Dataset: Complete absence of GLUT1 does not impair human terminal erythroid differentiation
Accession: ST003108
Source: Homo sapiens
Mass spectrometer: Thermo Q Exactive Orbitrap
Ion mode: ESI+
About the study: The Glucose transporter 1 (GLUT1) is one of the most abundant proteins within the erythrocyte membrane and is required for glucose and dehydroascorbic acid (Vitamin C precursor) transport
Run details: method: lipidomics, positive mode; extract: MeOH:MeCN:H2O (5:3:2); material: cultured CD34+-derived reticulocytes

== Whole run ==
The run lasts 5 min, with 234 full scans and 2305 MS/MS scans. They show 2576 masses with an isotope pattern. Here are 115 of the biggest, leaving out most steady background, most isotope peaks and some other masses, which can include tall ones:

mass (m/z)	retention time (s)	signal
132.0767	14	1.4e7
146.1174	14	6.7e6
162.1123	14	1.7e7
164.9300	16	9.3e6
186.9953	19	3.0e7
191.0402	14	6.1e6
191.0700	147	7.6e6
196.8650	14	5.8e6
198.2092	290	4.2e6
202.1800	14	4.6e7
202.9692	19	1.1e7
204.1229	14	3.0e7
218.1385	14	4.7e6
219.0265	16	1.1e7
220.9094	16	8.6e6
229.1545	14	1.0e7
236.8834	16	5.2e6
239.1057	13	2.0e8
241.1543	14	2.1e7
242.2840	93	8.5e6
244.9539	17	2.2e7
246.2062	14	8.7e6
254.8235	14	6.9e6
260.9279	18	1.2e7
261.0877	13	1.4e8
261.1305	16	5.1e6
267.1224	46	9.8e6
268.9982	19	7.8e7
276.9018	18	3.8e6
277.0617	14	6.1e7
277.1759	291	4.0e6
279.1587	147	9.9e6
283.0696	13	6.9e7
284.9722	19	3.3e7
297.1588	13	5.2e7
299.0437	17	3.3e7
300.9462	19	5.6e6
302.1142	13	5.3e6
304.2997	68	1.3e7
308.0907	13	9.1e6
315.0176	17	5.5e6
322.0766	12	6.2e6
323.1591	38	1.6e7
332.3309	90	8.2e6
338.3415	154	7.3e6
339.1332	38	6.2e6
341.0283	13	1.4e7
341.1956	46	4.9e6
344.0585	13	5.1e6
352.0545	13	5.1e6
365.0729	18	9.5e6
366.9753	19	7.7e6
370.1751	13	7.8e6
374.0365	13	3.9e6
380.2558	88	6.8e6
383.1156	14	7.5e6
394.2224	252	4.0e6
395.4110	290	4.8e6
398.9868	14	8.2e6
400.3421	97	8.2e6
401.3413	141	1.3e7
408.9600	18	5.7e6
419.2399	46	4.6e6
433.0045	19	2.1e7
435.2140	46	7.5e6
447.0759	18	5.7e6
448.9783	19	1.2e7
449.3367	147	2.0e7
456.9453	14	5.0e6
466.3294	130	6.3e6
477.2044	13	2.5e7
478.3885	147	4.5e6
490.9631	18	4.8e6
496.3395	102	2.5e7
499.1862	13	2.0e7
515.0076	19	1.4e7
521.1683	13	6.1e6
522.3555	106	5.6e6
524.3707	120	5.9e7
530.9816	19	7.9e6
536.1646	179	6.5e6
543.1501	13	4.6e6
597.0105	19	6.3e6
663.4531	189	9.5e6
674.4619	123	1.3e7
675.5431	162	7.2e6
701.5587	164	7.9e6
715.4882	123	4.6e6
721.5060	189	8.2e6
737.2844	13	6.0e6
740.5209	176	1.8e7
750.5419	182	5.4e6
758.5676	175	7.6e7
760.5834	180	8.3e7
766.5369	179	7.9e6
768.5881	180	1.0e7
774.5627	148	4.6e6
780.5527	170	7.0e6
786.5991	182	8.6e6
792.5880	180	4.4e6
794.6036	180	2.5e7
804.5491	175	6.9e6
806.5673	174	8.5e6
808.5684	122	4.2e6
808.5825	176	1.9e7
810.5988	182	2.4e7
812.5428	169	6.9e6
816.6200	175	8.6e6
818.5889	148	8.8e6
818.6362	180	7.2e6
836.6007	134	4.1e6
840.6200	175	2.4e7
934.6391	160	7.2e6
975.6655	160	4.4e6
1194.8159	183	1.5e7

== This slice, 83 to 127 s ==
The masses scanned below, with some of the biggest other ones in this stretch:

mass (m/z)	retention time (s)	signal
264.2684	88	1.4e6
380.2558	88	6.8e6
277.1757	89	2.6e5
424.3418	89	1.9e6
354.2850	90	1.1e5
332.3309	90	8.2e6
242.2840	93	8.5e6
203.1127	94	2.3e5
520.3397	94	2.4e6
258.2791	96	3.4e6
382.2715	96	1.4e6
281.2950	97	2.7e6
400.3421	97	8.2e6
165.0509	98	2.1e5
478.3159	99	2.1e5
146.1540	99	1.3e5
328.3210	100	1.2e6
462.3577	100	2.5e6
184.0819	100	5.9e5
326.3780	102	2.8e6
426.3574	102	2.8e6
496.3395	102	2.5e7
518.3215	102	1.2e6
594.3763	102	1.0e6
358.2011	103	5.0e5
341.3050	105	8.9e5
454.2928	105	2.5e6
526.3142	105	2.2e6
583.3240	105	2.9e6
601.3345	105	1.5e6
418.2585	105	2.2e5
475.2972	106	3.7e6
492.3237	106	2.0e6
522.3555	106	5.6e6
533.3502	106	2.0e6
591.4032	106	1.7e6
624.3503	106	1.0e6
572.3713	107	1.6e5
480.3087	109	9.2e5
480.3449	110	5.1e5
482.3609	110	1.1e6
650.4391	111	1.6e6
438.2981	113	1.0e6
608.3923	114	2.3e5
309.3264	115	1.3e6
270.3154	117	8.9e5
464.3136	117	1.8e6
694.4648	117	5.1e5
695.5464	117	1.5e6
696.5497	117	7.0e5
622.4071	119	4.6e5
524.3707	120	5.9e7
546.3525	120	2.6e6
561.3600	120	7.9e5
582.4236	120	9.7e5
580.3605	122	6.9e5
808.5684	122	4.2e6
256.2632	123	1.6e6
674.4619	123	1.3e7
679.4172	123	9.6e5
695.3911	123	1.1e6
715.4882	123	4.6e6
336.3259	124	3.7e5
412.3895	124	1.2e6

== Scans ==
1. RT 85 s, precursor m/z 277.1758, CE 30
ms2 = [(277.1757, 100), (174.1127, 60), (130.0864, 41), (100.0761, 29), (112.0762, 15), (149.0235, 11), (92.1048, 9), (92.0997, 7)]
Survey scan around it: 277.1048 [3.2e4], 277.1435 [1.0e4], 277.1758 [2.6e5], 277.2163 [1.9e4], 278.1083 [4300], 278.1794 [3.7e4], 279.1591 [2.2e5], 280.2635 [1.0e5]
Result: Ion formula probably C12H25N2O5+. Estimated probability 0.81.
Fragment ions:
  277.1757 C12H25N2O5+ (precursor)
  174.1127 C8H16NO3+
  149.0235 C8H5O3+
  130.0864 C6H12NO2+
  112.0762 C6H10NO+
  100.0761 C5H10NO+

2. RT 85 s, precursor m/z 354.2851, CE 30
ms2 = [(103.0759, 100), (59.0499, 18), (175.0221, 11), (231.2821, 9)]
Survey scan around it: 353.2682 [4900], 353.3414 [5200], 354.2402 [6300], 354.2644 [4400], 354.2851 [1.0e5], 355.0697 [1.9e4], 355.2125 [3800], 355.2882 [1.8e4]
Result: Ion formula probably C17H40NO6+. Estimated probability 0.54.
Fragment ions:
  103.0759 C5H11O2+
  59.0499 C3H7O+

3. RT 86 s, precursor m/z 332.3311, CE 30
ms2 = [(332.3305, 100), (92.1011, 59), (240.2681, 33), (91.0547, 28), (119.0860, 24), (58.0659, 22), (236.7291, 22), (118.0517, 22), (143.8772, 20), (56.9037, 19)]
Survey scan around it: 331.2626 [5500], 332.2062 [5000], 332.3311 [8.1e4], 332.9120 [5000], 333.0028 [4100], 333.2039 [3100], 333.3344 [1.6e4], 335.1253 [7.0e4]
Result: Composition C23H42N+; not identified further.

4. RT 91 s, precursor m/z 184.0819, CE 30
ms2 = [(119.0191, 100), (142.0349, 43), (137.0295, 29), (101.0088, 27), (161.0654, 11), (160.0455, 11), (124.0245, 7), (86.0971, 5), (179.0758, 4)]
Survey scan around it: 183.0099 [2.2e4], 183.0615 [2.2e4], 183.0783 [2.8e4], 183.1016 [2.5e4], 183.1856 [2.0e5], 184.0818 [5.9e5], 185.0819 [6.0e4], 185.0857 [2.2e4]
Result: Reads as magnesium adduct ion (MgC7H14NO3+). Estimated probability 0.67.

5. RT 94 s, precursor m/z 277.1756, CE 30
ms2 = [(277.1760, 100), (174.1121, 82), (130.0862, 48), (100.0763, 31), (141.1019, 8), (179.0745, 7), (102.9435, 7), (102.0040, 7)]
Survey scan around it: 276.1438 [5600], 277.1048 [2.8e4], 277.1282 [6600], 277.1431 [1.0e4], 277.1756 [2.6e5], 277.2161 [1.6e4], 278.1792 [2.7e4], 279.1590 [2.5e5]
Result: Ion formula probably C12H25N2O5+. The call may need more than this one scan. Estimated probability 0.68.
Fragment ions:
  277.1760 C12H25N2O5+ (precursor)
  174.1121 C8H16NO3+
  141.1019 C7H13N2O+
  130.0862 C6H12NO2+
  100.0763 C5H10NO+

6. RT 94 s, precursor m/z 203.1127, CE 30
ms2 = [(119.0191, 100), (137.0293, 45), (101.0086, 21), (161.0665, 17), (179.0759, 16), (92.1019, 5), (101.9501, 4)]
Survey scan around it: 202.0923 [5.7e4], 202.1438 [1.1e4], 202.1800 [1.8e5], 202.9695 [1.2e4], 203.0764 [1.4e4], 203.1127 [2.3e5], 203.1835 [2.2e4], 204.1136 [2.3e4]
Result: Reads as magnesium adduct ion (MgC8H19O4+). Estimated probability 0.80.

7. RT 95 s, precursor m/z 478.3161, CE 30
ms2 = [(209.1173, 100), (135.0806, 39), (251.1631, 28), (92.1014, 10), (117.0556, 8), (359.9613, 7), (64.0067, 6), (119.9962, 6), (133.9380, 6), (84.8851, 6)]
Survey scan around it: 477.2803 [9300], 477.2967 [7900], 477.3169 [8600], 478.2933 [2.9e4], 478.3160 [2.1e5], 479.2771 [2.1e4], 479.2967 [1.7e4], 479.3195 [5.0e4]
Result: C27H44NO6+; most likely C27H40O6 as [M+NH4]+. No structure assigned. Estimated probability 0.76. Likely class: Benzene and substituted derivatives. A better scan would help confirm this.
Fragment ions:
  209.1173 C12H17O3+
  135.0806 C9H11O+
  117.0556 C5H9O3+
Chance of each structure for C27H40O6 [M+NH4]+:
  CC(C)OCC(O)COc1ccc(C(C)(C)c2ccc(OCC(O)COC(C)C)cc2)cc1, p=0.29
  not listed, p=0.71

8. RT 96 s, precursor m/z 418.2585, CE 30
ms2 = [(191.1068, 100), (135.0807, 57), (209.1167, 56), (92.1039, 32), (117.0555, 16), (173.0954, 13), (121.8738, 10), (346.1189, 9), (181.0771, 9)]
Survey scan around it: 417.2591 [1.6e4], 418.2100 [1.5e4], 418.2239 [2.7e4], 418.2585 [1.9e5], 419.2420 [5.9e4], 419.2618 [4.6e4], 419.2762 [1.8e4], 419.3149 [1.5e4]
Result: Composition C24H36NO5+; not identified further. This ion alone may not settle the call. Estimated probability 0.92.
Fragment ions:
  191.1068 C12H15O2+
  135.0807 C9H11O+
  117.0555 C5H9O3+

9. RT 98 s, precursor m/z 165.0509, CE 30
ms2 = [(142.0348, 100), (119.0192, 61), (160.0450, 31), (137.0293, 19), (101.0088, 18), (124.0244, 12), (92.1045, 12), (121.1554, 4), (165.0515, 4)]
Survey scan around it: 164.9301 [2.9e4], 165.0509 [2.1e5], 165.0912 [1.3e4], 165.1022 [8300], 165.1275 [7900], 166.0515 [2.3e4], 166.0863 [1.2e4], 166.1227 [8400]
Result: Reads as magnesium adduct ion (MgC6H9N2O2+). Estimated probability 0.94.

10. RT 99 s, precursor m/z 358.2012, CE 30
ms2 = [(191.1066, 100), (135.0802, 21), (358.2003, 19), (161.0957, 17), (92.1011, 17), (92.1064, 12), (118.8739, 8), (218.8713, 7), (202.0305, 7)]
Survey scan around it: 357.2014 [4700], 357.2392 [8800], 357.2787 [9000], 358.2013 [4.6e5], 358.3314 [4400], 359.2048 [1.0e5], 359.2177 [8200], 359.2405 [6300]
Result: Composition C21H28NO4+; not identified further. This ion alone may not settle the call. Estimated probability 0.98.
Fragment ions:
  358.2003 C21H28NO4+ (precursor)
  191.1066 C12H15O2+
  161.0957 C11H13O+
  135.0802 C9H11O+

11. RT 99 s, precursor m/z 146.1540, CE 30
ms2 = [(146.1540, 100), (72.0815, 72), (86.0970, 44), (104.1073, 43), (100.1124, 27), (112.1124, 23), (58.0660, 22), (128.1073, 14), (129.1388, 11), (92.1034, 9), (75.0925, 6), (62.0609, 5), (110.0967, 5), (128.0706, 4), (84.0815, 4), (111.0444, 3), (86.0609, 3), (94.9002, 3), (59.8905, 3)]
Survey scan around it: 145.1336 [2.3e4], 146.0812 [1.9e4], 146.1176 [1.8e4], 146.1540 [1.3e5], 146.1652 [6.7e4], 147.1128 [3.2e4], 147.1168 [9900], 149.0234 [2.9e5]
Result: C8H20NO+; most likely C8H19NO as [M+H]+. No structure assigned. Estimated probability 0.86. Likely class: Organonitrogen compounds.
Fragment ions:
  146.1540 C8H20NO+ (precursor)
  112.1124 C7H14N+
  104.1073 C5H14NO+
  100.1124 C6H14N+
  86.0970 C5H12N+
  84.0815 C5H10N+
  72.0815 C4H10N+
  62.0609 C2H8NO+
  58.0660 C3H8N+

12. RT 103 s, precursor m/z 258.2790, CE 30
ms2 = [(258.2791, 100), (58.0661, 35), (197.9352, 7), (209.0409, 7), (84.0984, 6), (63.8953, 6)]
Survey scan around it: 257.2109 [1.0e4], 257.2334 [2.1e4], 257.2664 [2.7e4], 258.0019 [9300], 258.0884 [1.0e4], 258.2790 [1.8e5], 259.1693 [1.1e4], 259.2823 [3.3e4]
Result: Composition C16H36NO+; not identified further. Estimated probability 0.97.
Fragment ions:
  258.2791 C16H36NO+ (precursor)
  58.0661 C3H8N+

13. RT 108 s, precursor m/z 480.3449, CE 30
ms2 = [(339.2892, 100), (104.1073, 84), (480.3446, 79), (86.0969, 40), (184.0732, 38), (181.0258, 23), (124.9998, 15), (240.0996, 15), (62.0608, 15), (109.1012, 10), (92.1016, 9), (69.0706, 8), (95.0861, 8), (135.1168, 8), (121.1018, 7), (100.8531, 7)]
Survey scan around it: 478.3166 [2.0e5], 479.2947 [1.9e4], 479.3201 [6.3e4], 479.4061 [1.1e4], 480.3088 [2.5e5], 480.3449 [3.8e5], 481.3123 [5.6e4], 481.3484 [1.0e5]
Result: [M+H]+ of C24H50NO6P. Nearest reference: LPC O-16:1; the fit is partial. (ether lysophosphatidylcholine).
Fragment ions:
  480.3446 C24H51NO6P+ (precursor)
  339.2892 C21H39O3+
  240.0996 C8H19NO5P+
  184.0732 C5H15NO4P+
  181.0258 C5H10O5P+
  124.9998 C2H6O4P+
  104.1073 C5H14NO+
  86.0969 C5H12N+

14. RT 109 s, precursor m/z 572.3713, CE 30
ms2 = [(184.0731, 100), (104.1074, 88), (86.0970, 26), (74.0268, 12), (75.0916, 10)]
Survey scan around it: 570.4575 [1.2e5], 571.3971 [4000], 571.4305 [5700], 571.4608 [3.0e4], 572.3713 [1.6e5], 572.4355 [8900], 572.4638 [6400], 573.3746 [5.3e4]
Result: Lipid: LPC 22:4 (C30H54NO7P, [M+H]+).
Fragment ions:
  184.0731 C5H15NO4P+
  104.1074 C5H14NO+
  86.0970 C5H12N+

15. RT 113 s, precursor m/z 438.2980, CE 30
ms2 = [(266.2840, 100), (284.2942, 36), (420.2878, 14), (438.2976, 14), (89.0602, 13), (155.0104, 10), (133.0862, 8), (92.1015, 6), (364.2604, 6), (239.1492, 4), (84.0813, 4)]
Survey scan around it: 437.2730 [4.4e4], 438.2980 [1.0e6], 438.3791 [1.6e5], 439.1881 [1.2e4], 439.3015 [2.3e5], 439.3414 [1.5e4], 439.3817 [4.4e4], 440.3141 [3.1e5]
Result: LPE O-16:1, C21H44NO6P, [M+H]+ (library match). Double-bond position and branching are not determined. Class: ether lysophosphatidylethanolamine.
Fragment ions:
  438.2976 C21H45NO6P+ (precursor)
  420.2878 C21H43NO5P+
  266.2840 C18H36N+
  155.0104 C3H8O5P+
  84.0813 C5H10N+

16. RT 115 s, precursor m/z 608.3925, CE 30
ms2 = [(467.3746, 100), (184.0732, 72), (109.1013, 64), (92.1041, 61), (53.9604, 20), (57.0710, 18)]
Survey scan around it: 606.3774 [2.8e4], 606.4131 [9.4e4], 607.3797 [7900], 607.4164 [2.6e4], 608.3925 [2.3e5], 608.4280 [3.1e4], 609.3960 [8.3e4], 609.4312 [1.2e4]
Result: Composition C30H59NO9P+; not identified further. Estimated probability 0.92. Likely class: Glycerophospholipids.
Fragment ions:
  467.3746 C28H51O5+
  184.0732 C5H15NO4P+
  109.1013 C8H13+
  57.0710 C4H9+

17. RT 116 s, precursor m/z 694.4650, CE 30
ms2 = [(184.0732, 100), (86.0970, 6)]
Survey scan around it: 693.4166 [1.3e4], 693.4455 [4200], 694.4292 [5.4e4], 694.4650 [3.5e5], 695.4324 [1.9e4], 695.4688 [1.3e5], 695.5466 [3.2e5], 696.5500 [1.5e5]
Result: [M]+ of PC 27:1;O2, C35H69NO10P. Estimated probability 0.91.
Fragment ions:
  184.0732 C5H15NO4P+
  86.0970 C5H12N+

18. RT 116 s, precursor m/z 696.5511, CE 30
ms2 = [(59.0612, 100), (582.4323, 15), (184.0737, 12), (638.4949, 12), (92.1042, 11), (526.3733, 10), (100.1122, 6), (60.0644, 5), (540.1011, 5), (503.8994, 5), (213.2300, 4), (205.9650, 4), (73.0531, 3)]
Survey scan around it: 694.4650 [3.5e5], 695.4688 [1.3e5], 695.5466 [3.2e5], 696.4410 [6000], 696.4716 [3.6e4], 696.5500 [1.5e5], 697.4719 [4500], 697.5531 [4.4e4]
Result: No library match. No confident formula.

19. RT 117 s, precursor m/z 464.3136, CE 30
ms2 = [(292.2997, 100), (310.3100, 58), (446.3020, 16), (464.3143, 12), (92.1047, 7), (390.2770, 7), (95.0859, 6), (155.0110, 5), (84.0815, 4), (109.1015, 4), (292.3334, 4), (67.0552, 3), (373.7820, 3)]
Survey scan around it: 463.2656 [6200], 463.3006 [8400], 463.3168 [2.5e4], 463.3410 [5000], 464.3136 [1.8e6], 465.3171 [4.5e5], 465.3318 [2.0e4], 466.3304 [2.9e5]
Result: [M+H]+ of LPE O-18:2, C23H46NO6P. Estimated probability 0.94.
Fragment ions:
  464.3143 C23H47NO6P+ (precursor)
  390.2770 C20H41NO4P+
  310.3100 C20H40NO+
  292.2997 C20H38N+
  155.0110 C3H8O5P+
  95.0859 C7H11+
  84.0815 C5H10N+

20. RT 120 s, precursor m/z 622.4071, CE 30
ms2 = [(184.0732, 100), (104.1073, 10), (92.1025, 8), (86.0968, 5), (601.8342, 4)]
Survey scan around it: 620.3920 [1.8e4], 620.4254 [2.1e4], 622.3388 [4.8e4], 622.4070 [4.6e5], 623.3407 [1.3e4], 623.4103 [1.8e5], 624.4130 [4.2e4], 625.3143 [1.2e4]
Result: Composition C31H61NO9P+; not identified further. Estimated probability 0.99. Likely class: Glycerophospholipids.
Fragment ions:
  184.0732 C5H15NO4P+
  104.1073 C5H14NO+
  86.0968 C5H12N+

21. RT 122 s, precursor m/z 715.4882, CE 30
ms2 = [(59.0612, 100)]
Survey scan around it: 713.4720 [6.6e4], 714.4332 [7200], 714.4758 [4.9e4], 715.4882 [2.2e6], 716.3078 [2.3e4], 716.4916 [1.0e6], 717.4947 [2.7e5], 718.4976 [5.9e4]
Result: Composition C41H67N2O8+; not identified further. This ion alone may not settle the call. Estimated probability 0.92.
Fragment ions:
  59.0612 C2H7N2+

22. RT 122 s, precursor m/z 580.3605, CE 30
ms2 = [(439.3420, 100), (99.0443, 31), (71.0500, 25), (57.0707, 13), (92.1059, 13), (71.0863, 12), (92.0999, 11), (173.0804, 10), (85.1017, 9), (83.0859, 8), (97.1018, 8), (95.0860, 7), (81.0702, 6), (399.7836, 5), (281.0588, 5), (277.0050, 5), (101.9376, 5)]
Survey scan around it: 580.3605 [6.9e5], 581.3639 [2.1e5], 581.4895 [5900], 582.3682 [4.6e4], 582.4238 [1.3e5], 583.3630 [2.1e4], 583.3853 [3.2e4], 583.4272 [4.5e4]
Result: Composition C28H55NO9P+; not identified further. Estimated probability 1.00. Likely class: Glycerophospholipids.
Fragment ions:
  439.3420 C26H47O5+
  281.0588 C13H14O5P+
  173.0804 C8H13O4+
  99.0443 C5H7O2+
  97.1018 C7H13+
  95.0860 C7H11+
  85.1017 C6H13+
  83.0859 C6H11+
  81.0702 C6H9+
  71.0863 C5H11+
  71.0500 C4H7O+
  57.0707 C4H9+

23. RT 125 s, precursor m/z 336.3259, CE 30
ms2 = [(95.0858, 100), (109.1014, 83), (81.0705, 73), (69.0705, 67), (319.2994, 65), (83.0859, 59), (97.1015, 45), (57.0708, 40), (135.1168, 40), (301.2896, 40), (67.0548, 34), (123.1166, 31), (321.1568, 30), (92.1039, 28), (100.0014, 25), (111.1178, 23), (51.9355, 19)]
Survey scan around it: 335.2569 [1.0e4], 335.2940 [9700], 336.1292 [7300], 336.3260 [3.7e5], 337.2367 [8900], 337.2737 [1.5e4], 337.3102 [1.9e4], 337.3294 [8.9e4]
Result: Composition C22H42NO+; not identified further. Estimated probability 0.96.
Fragment ions:
  319.2994 C22H39O+
  301.2896 C22H37+
  135.1168 C10H15+
  123.1166 C9H15+
  111.1178 C8H15+
  109.1014 C8H13+
  97.1015 C7H13+
  95.0858 C7H11+
  83.0859 C6H11+
  81.0705 C6H9+
  69.0705 C5H9+
  67.0548 C5H7+
  57.0708 C4H9+

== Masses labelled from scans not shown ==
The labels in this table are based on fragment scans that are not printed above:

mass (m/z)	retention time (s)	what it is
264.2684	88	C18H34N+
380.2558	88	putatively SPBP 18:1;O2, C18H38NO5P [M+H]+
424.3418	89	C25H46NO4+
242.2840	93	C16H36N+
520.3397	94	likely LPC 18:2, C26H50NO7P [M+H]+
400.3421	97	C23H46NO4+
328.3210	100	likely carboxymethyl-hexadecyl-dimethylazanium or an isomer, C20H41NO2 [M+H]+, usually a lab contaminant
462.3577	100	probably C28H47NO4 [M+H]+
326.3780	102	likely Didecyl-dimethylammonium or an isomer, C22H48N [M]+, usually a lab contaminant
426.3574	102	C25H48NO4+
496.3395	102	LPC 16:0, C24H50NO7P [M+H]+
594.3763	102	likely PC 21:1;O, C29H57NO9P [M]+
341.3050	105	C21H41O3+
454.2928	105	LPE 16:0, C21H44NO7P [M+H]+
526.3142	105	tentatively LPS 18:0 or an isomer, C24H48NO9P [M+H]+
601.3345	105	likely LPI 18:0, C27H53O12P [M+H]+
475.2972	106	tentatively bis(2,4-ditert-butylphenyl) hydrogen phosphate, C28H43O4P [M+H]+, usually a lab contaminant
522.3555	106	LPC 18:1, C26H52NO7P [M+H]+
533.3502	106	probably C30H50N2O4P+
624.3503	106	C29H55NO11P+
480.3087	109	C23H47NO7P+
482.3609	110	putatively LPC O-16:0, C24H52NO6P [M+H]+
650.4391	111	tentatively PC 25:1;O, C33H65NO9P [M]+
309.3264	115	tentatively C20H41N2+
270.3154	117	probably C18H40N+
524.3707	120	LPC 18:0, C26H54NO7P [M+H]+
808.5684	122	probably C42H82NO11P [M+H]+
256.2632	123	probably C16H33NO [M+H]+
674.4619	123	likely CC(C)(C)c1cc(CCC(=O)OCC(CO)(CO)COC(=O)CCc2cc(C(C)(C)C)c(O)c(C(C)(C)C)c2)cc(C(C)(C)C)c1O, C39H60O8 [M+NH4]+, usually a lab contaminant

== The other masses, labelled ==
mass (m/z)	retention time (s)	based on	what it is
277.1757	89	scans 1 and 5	tentatively C12H25N2O5+
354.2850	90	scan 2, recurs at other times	tentatively C17H40NO6+ (perhaps background, or a peak's tail)
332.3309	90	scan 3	probably C23H42N+
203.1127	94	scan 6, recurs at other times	probably a magnesium adduct ion (perhaps background, or a peak's tail)
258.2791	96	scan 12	C16H36NO+
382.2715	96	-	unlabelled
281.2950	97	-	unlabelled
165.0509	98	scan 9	probably a magnesium adduct ion
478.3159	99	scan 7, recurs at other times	probably C27H40O6 [M+NH4]+ (perhaps background, or a peak's tail)
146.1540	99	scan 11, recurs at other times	probably C8H19NO [M+H]+ (perhaps background, or a peak's tail)
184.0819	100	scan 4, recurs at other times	probably a magnesium adduct ion (perhaps background, or a peak's tail)
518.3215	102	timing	probably [M+Na]+ of the molecule that gives 496.3395 (LPC 16:0)
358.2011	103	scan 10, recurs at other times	probably C21H28NO4+ (perhaps background, or a peak's tail)
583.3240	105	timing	probably [M+H-H2O]+ of the molecule that gives 601.3345 (likely LPI 18:0)
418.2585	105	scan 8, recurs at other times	probably C24H36NO5+ (perhaps background, or a peak's tail)
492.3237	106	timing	probably [M+NH4]+ of the molecule that gives 475.2972 (C28H43O4P), usually a lab contaminant
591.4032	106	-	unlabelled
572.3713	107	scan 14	LPC 22:4, C30H54NO7P [M+H]+
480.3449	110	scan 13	tentatively LPC O-16:1 or an isomer, C24H50NO6P [M+H]+
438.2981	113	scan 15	putatively LPE O-16:1, C21H44NO6P [M+H]+
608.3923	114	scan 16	C30H59NO9P+
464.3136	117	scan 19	LPE O-18:2, C23H46NO6P [M+H]+
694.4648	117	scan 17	PC 27:1;O2, C35H69NO10P [M]+
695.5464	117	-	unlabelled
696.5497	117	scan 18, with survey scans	probably an isotope peak of 695.5464
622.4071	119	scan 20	C31H61NO9P+
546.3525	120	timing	probably [M+Na]+ of the molecule that gives 524.3707 (LPC 18:0)
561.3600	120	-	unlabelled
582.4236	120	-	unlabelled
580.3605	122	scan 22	C28H55NO9P+
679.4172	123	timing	probably [M+Na]+ of the molecule that gives 674.4619 (C39H60O8), usually a lab contaminant
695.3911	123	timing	probably [M+K]+ of the molecule that gives 674.4619 (C39H60O8), usually a lab contaminant
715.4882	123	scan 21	probably C41H67N2O8+
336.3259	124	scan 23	C22H42NO+
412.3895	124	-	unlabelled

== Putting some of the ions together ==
- At 102 s, 2 masses probably come from one molecule, LPC 16:0 (C24H50NO7P): 496.3395 [M+H]+ and 518.3215 [M+Na]+.
- At 105 s, 2 masses probably come from one molecule, likely LPI 18:0 (C27H53O12P): 601.3345 [M+H]+ and 583.3240 [M+H-H2O]+.
- At 106 s, 2 masses probably come from one molecule, tentatively bis(2,4-ditert-butylphenyl) hydrogen phosphate (C28H43O4P), usually a lab contaminant: 475.2972 [M+H]+ and 492.3237 [M+NH4]+.
- At 120 s, 2 masses probably come from one molecule, LPC 18:0 (C26H54NO7P): 524.3707 [M+H]+ and 546.3525 [M+Na]+.
- At 123 s, 3 masses probably come from one molecule, likely CC(C)(C)c1cc(CCC(=O)OCC(CO)(CO)COC(=O)CCc2cc(C(C)(C)C)c(O)c(C(C)(C)C)c2)cc(C(C)(C)C)c1O (C39H60O8), usually a lab contaminant: 674.4619 [M+NH4]+, 679.4172 [M+Na]+ and 695.3911 [M+K]+.